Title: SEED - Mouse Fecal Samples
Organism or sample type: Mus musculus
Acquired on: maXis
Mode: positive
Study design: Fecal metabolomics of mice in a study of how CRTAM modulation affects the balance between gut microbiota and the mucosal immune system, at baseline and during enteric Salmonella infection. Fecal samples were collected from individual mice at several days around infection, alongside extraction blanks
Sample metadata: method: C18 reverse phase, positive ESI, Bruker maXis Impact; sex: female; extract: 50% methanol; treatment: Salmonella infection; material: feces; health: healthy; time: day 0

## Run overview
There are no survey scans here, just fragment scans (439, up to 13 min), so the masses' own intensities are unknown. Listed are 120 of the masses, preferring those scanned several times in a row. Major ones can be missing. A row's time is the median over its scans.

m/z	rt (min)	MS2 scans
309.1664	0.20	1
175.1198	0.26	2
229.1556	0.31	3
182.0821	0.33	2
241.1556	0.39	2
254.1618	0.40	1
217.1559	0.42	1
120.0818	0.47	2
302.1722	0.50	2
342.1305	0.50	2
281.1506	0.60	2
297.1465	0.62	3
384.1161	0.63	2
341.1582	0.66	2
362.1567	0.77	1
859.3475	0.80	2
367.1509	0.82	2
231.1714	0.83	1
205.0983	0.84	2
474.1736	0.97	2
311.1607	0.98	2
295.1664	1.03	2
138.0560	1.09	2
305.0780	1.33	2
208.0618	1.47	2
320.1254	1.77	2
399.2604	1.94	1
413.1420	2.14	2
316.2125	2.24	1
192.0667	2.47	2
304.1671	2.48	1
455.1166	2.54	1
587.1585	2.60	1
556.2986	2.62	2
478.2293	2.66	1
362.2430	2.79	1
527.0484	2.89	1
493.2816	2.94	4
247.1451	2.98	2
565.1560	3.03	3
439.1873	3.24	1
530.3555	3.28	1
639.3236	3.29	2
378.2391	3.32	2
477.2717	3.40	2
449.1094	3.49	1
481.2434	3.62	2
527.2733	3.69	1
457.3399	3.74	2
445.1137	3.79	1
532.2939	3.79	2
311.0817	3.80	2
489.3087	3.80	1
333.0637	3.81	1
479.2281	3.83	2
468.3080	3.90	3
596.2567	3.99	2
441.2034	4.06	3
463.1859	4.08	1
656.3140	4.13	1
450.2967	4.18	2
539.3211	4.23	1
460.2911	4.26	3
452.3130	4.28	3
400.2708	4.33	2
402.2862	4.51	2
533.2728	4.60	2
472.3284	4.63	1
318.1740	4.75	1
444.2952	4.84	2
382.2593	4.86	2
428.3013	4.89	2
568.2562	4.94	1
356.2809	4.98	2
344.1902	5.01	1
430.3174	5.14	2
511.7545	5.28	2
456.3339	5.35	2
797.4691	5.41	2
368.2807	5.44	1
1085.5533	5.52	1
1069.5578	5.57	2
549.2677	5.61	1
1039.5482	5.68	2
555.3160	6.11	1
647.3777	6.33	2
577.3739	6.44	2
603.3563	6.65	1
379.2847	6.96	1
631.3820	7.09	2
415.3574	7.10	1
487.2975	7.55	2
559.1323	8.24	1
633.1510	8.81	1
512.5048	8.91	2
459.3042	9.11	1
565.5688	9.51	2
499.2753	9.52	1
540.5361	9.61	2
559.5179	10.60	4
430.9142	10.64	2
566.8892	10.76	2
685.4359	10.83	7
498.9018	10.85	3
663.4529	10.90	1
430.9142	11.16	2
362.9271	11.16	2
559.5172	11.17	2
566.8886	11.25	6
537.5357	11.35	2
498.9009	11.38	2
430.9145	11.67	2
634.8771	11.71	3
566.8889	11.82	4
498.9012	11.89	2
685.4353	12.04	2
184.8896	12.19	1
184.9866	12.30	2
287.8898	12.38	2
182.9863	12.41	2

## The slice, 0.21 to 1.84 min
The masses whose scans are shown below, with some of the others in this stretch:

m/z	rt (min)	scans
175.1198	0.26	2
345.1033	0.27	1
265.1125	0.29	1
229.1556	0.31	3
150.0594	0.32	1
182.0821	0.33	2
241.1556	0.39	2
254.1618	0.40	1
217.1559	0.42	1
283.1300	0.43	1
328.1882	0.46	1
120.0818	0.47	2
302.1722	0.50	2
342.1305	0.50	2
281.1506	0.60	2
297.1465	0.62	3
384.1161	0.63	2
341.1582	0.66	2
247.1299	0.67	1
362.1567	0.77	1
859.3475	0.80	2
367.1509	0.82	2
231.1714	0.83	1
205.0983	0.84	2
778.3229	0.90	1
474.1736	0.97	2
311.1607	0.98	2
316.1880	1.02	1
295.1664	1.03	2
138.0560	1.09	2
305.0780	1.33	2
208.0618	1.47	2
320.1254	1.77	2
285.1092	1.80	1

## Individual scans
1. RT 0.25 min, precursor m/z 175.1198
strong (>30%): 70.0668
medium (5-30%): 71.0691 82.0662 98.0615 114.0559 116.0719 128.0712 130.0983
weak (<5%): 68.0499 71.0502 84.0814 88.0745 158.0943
Likely Arginine, NC(N)=NCCCC(N)C(=O)O (C6H14N4O2, [M+H]+). Some main peaks are unassigned, so the spectrum may be mixed.

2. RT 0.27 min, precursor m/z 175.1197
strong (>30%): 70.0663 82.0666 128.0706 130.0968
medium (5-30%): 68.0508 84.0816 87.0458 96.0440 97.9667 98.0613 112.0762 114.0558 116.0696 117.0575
Best ion formula, uncertain: C6H15N4O2+. Class: Carboxylic acids and derivatives.
Assigned peaks: 114.0558 C5H8NO2+ (loss of CH7N3); 98.0613 C5H8NO+ (loss of CH7N3O); 87.0458 C4H7O2+ (loss of C2H8N4); 84.0816 C5H10N+ (loss of CH5N3O2); 82.0666 C5H8N+ (loss of CH7N3O2); 70.0663 C4H8N+; 68.0508 C4H6N+
Ranked candidates for C6H14N4O2 [M+H]+: 0.11 Arginine, NC(N)=NCCCC(N)C(=O)O; 0.04 N=NCNCCCC(N)C(=O)O (in silico); 0.85 none of these

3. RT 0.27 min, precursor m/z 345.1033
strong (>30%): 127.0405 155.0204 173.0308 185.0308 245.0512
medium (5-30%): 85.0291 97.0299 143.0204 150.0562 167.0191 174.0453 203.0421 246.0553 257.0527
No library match. No formula scored well. Low-mass fragments fit 127.0405 C6H7O3+, 97.0299 C5H5O2+, 85.0291 C4H5O2+.

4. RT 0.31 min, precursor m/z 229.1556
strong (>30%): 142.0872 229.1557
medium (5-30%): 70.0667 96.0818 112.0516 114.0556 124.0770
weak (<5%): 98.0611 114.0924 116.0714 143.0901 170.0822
[M]+ of C11H21N2O3; best candidate, uncertain: Tmap, CC(C(=O)N1CCCC1C(=O)[O-])[N+](C)(C)C.
Assigned peaks: 229.1557 C11H21N2O3+ (precursor); 170.0822 C8H12NO3+ (loss of C3H9N); 142.0872 C7H12NO2+ (loss of C4H9NO); 124.0770 C7H10NO+; 114.0924 C6H12NO+; 114.0556 C5H8NO2+; 96.0818 C6H10N+; 70.0667 C4H8N+
Ranked candidates: 0.68 Tmap, CC(C(=O)N1CCCC1C(=O)[O-])[N+](C)(C)C as [M]+; 0.03 C[N+](C)(C)CCC(=O)N1CCCC1C(=O)O as [M]+ (in silico); 0.29 none of these

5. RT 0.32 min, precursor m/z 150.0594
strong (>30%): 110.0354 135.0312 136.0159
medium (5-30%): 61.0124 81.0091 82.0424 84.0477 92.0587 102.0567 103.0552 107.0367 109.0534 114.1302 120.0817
Composition C5H12NO2S+; not identified further. A better scan would help confirm this. Some main peaks are unassigned, so the spectrum may be mixed.

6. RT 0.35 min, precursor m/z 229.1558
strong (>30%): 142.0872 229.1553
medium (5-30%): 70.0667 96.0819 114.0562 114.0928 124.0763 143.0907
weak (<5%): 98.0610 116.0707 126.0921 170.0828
[M]+ of C11H21N2O3; best candidate, uncertain: Tmap, CC(C(=O)N1CCCC1C(=O)[O-])[N+](C)(C)C.
Assigned peaks: 229.1553 C11H21N2O3+ (precursor); 170.0828 C8H12NO3+ (loss of C3H9N); 142.0872 C7H12NO2+ (loss of C4H9NO); 124.0763 C7H10NO+; 114.0928 C6H12NO+; 114.0562 C5H8NO2+; 96.0819 C6H10N+; 70.0667 C4H8N+
Ranked candidates: 0.69 Tmap, CC(C(=O)N1CCCC1C(=O)[O-])[N+](C)(C)C as [M]+; 0.03 C[N+](C)(C)CCC(=O)N1CCCC1C(=O)O as [M]+ (in silico); 0.28 none of these

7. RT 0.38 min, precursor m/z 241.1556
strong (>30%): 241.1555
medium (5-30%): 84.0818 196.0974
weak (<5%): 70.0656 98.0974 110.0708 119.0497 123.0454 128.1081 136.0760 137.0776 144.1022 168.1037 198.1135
C12H21N2O3+; most likely C12H20N2O3 as [M+H]+. No structure assigned.
Assigned peaks: 241.1555 C12H21N2O3+ (precursor); 198.1135 C10H16NO3+ (loss of C2H5N); 196.0974 C10H14NO3+ (loss of C2H7N); 168.1037 C9H14NO2+ (loss of C3H7NO); 144.1022 C7H14NO2+ (loss of C5H7NO); 136.0760 C8H10NO+; 128.1081 C7H14NO+; 123.0454 C7H7O2+; 119.0497 C8H7O+; 98.0974 C6H12N+; 84.0818 C5H10N+; 70.0656 C4H8N+

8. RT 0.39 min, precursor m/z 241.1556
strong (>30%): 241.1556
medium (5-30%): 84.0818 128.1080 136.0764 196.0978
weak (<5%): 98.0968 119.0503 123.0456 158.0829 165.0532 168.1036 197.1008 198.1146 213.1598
C12H21N2O3+; most likely C12H20N2O3 as [M+H]+. No structure assigned.
Assigned peaks: 241.1556 C12H21N2O3+ (precursor); 213.1598 C11H21N2O2+ (loss of CO); 198.1146 C10H16NO3+ (loss of C2H5N); 196.0978 C10H14NO3+ (loss of C2H7N); 168.1036 C9H14NO2+ (loss of C3H7NO); 158.0829 C7H12NO3+ (loss of C5H9N); 136.0764 C8H10NO+; 128.1080 C7H14NO+; 123.0456 C7H7O2+; 119.0503 C8H7O+; 98.0968 C6H12N+; 84.0818 C5H10N+

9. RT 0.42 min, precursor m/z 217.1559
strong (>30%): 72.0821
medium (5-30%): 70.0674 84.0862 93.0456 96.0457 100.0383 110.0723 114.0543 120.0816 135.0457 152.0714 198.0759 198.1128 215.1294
Best ion formula, uncertain: C10H21N2O3+.
Assigned peaks: 120.0816 C8H10N+; 96.0457 C5H6NO+; 93.0456 C5H5N2+; 72.0821 C4H10N+
Ranked candidates for C10H20N2O3 [M+H]+: 0.32 Valylvaline, CC(C)C(N)C(=O)NC(C(=O)O)C(C)C; 0.68 none of these

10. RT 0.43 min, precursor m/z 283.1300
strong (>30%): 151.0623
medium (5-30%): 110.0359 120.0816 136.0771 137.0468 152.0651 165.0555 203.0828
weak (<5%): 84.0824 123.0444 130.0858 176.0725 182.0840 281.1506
C13H19N2O5+; most likely C13H18N2O5 as [M+H]+. No structure assigned. Class: Carboxylic acids and derivatives. A better scan would help confirm this.
Assigned peaks: 203.0828 C11H11N2O2+; 176.0725 C10H10NO2+; 165.0555 C9H9O3+; 151.0623 C5H11O5+; 136.0771 C8H10NO+; 120.0816 C8H10N+; 84.0824 C5H10N+
Ranked candidates for C13H18N2O5 [M+H]+: 0.38 Thr-Tyr, CC(O)C(N)C(=O)NC(Cc1ccc(O)cc1)C(=O)O; 0.03 CC(OC(=O)C(N)Cc1ccc(O)cc1)C(N)C(=O)O; 0.59 none of these

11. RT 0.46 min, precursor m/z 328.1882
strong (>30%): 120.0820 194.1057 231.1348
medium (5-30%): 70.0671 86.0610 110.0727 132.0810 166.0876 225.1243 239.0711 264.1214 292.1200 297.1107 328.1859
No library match. Candidate ion formulas, none certain: C15H26N3O5+, score 0.26. Low-mass fragments fit 120.0820 C8H10N+, 86.0610 C4H8NO+. Commonly read as 120.0820 (phenylalanine immonium), though other structures fit.

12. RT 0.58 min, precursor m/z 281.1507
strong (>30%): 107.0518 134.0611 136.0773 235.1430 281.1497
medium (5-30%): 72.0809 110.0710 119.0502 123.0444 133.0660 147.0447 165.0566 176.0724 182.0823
C14H21N2O4+; most likely C14H20N2O4 as [M+H]+. No structure assigned. Class: Carboxylic acids and derivatives.
Assigned peaks: 281.1497 C14H21N2O4+ (precursor); 182.0823 C9H12NO3+ (loss of C5H9NO); 176.0724 C10H10NO2+; 165.0566 C9H9O3+; 147.0447 C9H7O2+; 136.0773 C8H10NO+; 134.0611 C8H8NO+; 133.0660 C9H9O+; 123.0444 C7H7O2+; 119.0502 C8H7O+; 72.0809 C4H10N+
Ranked candidates for C14H20N2O4 [M+H]+: 0.11 CCCNCC(=O)NC(Cc1ccc(O)cc1)C(=O)O; 0.08 CC(C)NCC(=O)NC(Cc1ccc(O)cc1)C(=O)O; 0.07 2-(5-aminopentanoylamino)-3-(4-hydroxyphenyl)propanoic acid, NCCCCC(=O)NC(Cc1ccc(O)cc1)C(=O)O; 0.74 none of these

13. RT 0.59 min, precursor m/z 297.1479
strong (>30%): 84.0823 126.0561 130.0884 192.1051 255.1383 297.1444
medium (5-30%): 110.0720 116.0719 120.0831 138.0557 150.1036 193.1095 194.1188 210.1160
Composition C14H21N2O5+; not identified further. A better scan would help confirm this.

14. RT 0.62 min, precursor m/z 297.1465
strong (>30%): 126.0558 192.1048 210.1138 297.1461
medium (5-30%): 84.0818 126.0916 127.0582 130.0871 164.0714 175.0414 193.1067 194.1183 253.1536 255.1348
C14H21N2O5+; most likely C14H20N2O5 as [M+H]+. No structure assigned. Class: Carboxylic acids and derivatives.
Assigned peaks: 297.1461 C14H21N2O5+ (precursor); 255.1348 C12H19N2O4+ (loss of C2H2O); 210.1138 C11H16NO3+ (loss of C3H5NO2); 194.1183 C11H16NO2+; 164.0714 C9H10NO2+; 130.0871 C6H12NO2+; 126.0916 C7H12NO+; 126.0558 C6H8NO2+; 84.0818 C5H10N+
Ranked candidates for C14H20N2O5 [M+H]+: 0.13 CC(=O)NC(CCCCn1cc(O)c(=O)cc1C)C(=O)O (in silico); 0.04 CC(=O)NC(CCCCn1ccc(=O)c(O)c1C)C(=O)O (in silico); 0.03 CC(=O)NC(CCCCn1c(C)cc(O)cc1=O)C(=O)O (in silico); 0.80 none of these

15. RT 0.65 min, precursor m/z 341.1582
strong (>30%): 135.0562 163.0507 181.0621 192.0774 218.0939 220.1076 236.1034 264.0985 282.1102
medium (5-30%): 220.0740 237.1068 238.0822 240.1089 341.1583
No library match. No formula scored well.

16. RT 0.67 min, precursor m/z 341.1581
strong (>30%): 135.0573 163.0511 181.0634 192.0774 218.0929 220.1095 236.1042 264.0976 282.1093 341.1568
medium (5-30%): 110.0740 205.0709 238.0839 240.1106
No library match. No formula scored well.

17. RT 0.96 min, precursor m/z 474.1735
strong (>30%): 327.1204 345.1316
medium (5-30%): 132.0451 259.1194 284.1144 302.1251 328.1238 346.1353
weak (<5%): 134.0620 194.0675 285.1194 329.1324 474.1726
Likely Folinic acid, Nc1nc(=O)c2c([nH]1)NCC(CNc1ccc(C(=O)NC(CCC(=O)O)C(=O)O)cc1)N2C=O (C20H23N7O7, [M+H]+). Class: Carboxylic acids and derivatives.
Assigned peaks: 474.1726 C20H24N7O7+ (precursor); 345.1316 C15H17N6O4+; 132.0451 C8H6NO+
Ranked candidates for C20H23N7O7 [M+H]+: 0.74 Folinic acid, Nc1nc(=O)c2c([nH]1)NCC(CNc1ccc(C(=O)NC(CCC(=O)O)C(=O)O)cc1)N2C=O; 0.05 CN1C(=O)c2nc(N)nc(=O)n2CC1CNc1ccc(C(=O)NC(CCC(=O)O)C(=O)O)cc1; 0.03 10-Formyltetrahydrofolate, Nc1nc2c(c(=O)[nH]1)NC(CN(C=O)c1ccc(C(=O)NC(CCC(=O)O)C(=O)O)cc1)CN2; 0.18 none of these

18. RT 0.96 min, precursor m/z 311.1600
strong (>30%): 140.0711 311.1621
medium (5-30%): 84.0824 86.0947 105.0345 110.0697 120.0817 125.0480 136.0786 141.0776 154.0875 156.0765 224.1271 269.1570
Best ion formula, uncertain: C15H23N2O5+. This spectrum alone may not be enough to confirm it.
Assigned peaks: 311.1621 C15H23N2O5+ (precursor); 154.0875 C8H12NO2+; 140.0711 C7H10NO2+; 125.0480 C6H7NO2+•; 120.0817 C8H10N+; 105.0345 C7H5O+; 84.0824 C5H10N+

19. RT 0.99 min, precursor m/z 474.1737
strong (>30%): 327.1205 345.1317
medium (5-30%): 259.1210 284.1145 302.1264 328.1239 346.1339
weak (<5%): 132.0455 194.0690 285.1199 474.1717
Likely Folinic acid, Nc1nc(=O)c2c([nH]1)NCC(CNc1ccc(C(=O)NC(CCC(=O)O)C(=O)O)cc1)N2C=O (C20H23N7O7, [M+H]+). Class: Carboxylic acids and derivatives.
Assigned peaks: 474.1717 C20H24N7O7+ (precursor); 345.1317 C15H17N6O4+; 132.0455 C8H6NO+
Ranked candidates for C20H23N7O7 [M+H]+: 0.74 Folinic acid, Nc1nc(=O)c2c([nH]1)NCC(CNc1ccc(C(=O)NC(CCC(=O)O)C(=O)O)cc1)N2C=O; 0.05 CN1C(=O)c2nc(N)nc(=O)n2CC1CNc1ccc(C(=O)NC(CCC(=O)O)C(=O)O)cc1; 0.03 10-Formyltetrahydrofolate, Nc1nc2c(c(=O)[nH]1)NC(CN(C=O)c1ccc(C(=O)NC(CCC(=O)O)C(=O)O)cc1)CN2; 0.18 none of these

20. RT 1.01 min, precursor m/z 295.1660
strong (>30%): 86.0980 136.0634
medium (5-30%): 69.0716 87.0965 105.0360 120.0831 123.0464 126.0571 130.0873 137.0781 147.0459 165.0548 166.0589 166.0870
[M+H]+ of C15H22N2O4; a weak lead is H-Leu-Tyr-OH, CC(C)CC(N)C(=O)NC(Cc1ccc(O)cc1)C(=O)O or something close to it. Class: Carboxylic acids and derivatives.
Assigned peaks: 166.0870 C9H12NO2+; 165.0548 C9H9O3+; 147.0459 C9H7O2+; 136.0634 C7H8N2O+•; 130.0873 C6H12NO2+; 86.0980 C5H12N+
Ranked candidates for C15H22N2O4 [M+H]+: 0.10 H-Leu-Tyr-OH, CC(C)CC(N)C(=O)NC(Cc1ccc(O)cc1)C(=O)O; 0.04 Ile-Tyr, CCC(C)C(N)C(=O)NC(Cc1ccc(O)cc1)C(=O)O; 0.86 none of these

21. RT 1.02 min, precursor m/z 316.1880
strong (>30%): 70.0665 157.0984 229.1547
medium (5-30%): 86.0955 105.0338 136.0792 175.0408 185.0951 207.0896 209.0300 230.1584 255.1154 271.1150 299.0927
C14H26N3O5+; most likely C14H25N3O5 as [M+H]+. No structure assigned.
Assigned peaks: 229.1547 C11H21N2O3+ (loss of C3H5NO2); 207.0896 C11H13NO3+•; 185.0951 C11H11N3+•; 157.0984 C7H13N2O2+; 105.0338 C7H5O+; 70.0665 C4H8N+
Ranked candidates for C14H25N3O5 [M+H]+: 0.25 Ser-Pro-Ile, CCC(C)C(NC(=O)C1CCCN1C(=O)C(N)CO)C(=O)O; 0.07 Ser-Pro-Leu, CC(C)CC(NC(=O)C1CCCN1C(=O)C(N)CO)C(=O)O; 0.68 none of these

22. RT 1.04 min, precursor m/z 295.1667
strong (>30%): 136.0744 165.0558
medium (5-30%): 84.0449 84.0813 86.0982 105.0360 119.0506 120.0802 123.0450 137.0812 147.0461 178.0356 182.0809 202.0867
[M+H]+ of C15H22N2O4; a weak lead is H-Leu-Tyr-OH, CC(C)CC(N)C(=O)NC(Cc1ccc(O)cc1)C(=O)O or something close to it. Class: Carboxylic acids and derivatives.
Assigned peaks: 202.0867 C12H12NO2+; 165.0558 C9H9O3+; 147.0461 C9H7O2+; 137.0812 C5H13O4+; 123.0450 C7H7O2+; 119.0506 C8H7O+; 86.0982 C5H12N+; 84.0813 C5H10N+; 84.0449 C4H6NO+

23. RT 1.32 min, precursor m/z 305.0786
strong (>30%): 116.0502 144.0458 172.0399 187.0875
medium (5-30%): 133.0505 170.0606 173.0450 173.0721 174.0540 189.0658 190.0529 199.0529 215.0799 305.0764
[M+H]+ of C14H12N2O6; a weak lead is 2-(2-oxo-1,2-dihydroquinoline-4-carboxamido)succinic acid, O=C(O)CC(NC(=O)c1cc(O)nc2ccccc12)C(=O)O or something close to it. Class: Carboxylic acids and derivatives.
Assigned peaks: 305.0764 C14H13N2O6+ (precursor); 199.0529 C11H7N2O2+; 189.0658 C10H9N2O2+; 187.0875 C11H11N2O+; 173.0721 C10H9N2O+; 172.0399 C10H6NO2+; 170.0606 C11H8NO+; 144.0458 C9H6NO+; 116.0502 C8H6N+
Ranked candidates for C14H12N2O6 [M+H]+: 0.30 2-(2-oxo-1,2-dihydroquinoline-4-carboxamido)succinic acid, O=C(O)CC(NC(=O)c1cc(O)nc2ccccc12)C(=O)O; 0.70 none of these

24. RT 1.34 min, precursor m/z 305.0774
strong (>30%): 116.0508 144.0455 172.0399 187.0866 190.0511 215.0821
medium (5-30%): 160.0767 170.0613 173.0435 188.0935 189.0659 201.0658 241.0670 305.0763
[M+H]+ of C14H12N2O6; a weak lead is 2-(2-oxo-1,2-dihydroquinoline-4-carboxamido)succinic acid, O=C(O)CC(NC(=O)c1cc(O)nc2ccccc12)C(=O)O or something close to it. Class: Carboxylic acids and derivatives.
Assigned peaks: 305.0763 C14H13N2O6+ (precursor); 215.0821 C12H11N2O2+ (loss of C2H2O4); 201.0658 C11H9N2O2+; 190.0511 C10H8NO3+; 189.0659 C10H9N2O2+; 187.0866 C11H11N2O+; 172.0399 C10H6NO2+; 170.0613 C11H8NO+; 160.0767 C10H10NO+; 144.0455 C9H6NO+; 116.0508 C8H6N+
Ranked candidates for C14H12N2O6 [M+H]+: 0.30 2-(2-oxo-1,2-dihydroquinoline-4-carboxamido)succinic acid, O=C(O)CC(NC(=O)c1cc(O)nc2ccccc12)C(=O)O; 0.70 none of these

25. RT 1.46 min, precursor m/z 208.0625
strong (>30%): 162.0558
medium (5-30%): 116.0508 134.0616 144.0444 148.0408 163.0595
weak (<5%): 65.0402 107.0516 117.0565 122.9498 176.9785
C10H10NO4+; most likely C10H9NO4 as [M+H]+. No structure assigned. A better scan would help confirm this.
Assigned peaks: 162.0558 C9H8NO2+ (loss of CH2O2); 148.0408 C8H6NO2+ (loss of C2H4O2); 144.0444 C9H6NO+ (loss of CH2O2 + H2O); 134.0616 C8H8NO+ (loss of C2H2O3); 116.0508 C8H6N+ (loss of C2H4O4); 65.0402 C5H5+
Ranked candidates for C10H9NO4 [M+H]+: 0.11 2-(7-hydroxy-2-oxo-1,3-dihydroindol-3-yl)acetic acid, O=C(O)CC1C(=O)Nc2c(O)cccc21; 0.04 2-(6-hydroxy-2-oxo-1,3-dihydroindol-3-yl)acetic acid, O=C(O)CC1C(=O)Nc2cc(O)ccc21; 0.85 none of these

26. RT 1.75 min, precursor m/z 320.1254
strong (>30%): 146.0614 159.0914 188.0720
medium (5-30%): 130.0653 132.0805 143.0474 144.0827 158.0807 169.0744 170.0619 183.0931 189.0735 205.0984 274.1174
[M+H]+ of C15H17N3O5; a weak lead is NC(CC(=O)NC(Cc1c[nH]c2ccccc12)C(=O)O)C(=O)O or something close to it. Class: Carboxylic acids and derivatives.
Assigned peaks: 205.0984 C11H13N2O2+; 188.0720 C11H10NO2+; 183.0931 C12H11N2+; 170.0619 C11H8NO+; 146.0614 C9H8NO+; 144.0827 C10H10N+; 132.0805 C9H10N+; 130.0653 C9H8N+
Ranked candidates for C15H17N3O5 [M+H]+: 0.40 NC(CC(=O)NC(Cc1c[nH]c2ccccc12)C(=O)O)C(=O)O; 0.21 aspartyltryptophan, NC(CC(=O)O)C(=O)NC(Cc1c[nH]c2ccccc12)C(=O)O; 0.39 none of these

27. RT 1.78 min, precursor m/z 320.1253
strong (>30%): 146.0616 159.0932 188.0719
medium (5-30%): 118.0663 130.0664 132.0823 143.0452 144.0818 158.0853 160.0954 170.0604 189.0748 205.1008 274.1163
[M+H]+ of C15H17N3O5; a weak lead is aspartyltryptophan, NC(CC(=O)O)C(=O)NC(Cc1c[nH]c2ccccc12)C(=O)O or something close to it. Class: Carboxylic acids and derivatives.
Assigned peaks: 188.0719 C11H10NO2+; 170.0604 C11H8NO+; 159.0932 C10H11N2+; 158.0853 C10H10N2+•; 146.0616 C9H8NO+; 144.0818 C10H10N+; 143.0452 C5H7N2O3+; 132.0823 C9H10N+; 130.0664 C9H8N+; 118.0663 C8H8N+

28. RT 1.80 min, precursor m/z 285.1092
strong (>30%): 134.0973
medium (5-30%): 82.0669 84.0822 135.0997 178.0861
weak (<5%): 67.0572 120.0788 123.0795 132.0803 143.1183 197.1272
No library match. Candidate ion formulas, none certain: C12H17N2O6+, score 0.62. Top candidate: [M+H]+ of C12H16N2O6. If C12H17N2O6+: assigned ions: 134.0973 C9H12N+, 84.0822 C5H10N+.

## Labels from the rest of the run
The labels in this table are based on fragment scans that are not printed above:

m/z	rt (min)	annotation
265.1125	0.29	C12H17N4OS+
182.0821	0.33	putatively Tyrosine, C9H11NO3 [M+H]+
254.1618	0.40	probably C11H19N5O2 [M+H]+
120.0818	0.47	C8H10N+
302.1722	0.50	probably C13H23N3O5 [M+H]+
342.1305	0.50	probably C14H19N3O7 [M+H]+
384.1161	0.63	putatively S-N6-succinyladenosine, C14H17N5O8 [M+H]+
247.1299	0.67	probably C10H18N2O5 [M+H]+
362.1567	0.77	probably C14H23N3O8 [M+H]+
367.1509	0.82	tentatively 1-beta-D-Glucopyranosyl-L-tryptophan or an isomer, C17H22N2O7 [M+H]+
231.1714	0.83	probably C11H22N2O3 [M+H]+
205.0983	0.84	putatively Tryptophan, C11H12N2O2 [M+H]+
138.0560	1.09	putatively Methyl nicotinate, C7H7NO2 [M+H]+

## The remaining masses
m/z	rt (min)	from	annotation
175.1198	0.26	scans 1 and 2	likely Arginine, C6H14N4O2 [M+H]+ (the spectrum may be mixed)
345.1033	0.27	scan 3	not assigned
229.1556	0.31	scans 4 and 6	tentatively Tmap, C11H21N2O3 [M]+
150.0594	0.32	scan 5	probably C5H12NO2S+ (the spectrum may be mixed)
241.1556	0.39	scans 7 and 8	probably C12H20N2O3 [M+H]+
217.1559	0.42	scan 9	tentatively C10H21N2O3+
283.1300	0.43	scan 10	probably C13H18N2O5 [M+H]+
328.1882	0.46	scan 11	not assigned
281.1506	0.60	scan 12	probably C14H20N2O4 [M+H]+
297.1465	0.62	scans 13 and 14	probably C14H20N2O5 [M+H]+
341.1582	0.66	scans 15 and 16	not assigned
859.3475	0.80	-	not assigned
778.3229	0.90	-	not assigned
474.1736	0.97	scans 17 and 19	likely Folinic acid, C20H23N7O7 [M+H]+
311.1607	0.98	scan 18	tentatively C15H23N2O5+
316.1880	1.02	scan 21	probably C14H25N3O5 [M+H]+
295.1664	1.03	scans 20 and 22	tentatively H-Leu-Tyr-OH or an isomer, C15H22N2O4 [M+H]+
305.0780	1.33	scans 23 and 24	tentatively 2-(2-oxo-1,2-dihydroquinoline-4-carboxamido)succinic acid or an isomer, C14H12N2O6 [M+H]+
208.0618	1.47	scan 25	probably C10H9NO4 [M+H]+
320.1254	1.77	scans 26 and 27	tentatively NC(CC(=O)NC(Cc1c[nH]c2ccccc12)C(=O)O)C(=O)O or an isomer, C15H17N3O5 [M+H]+
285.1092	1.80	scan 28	not assigned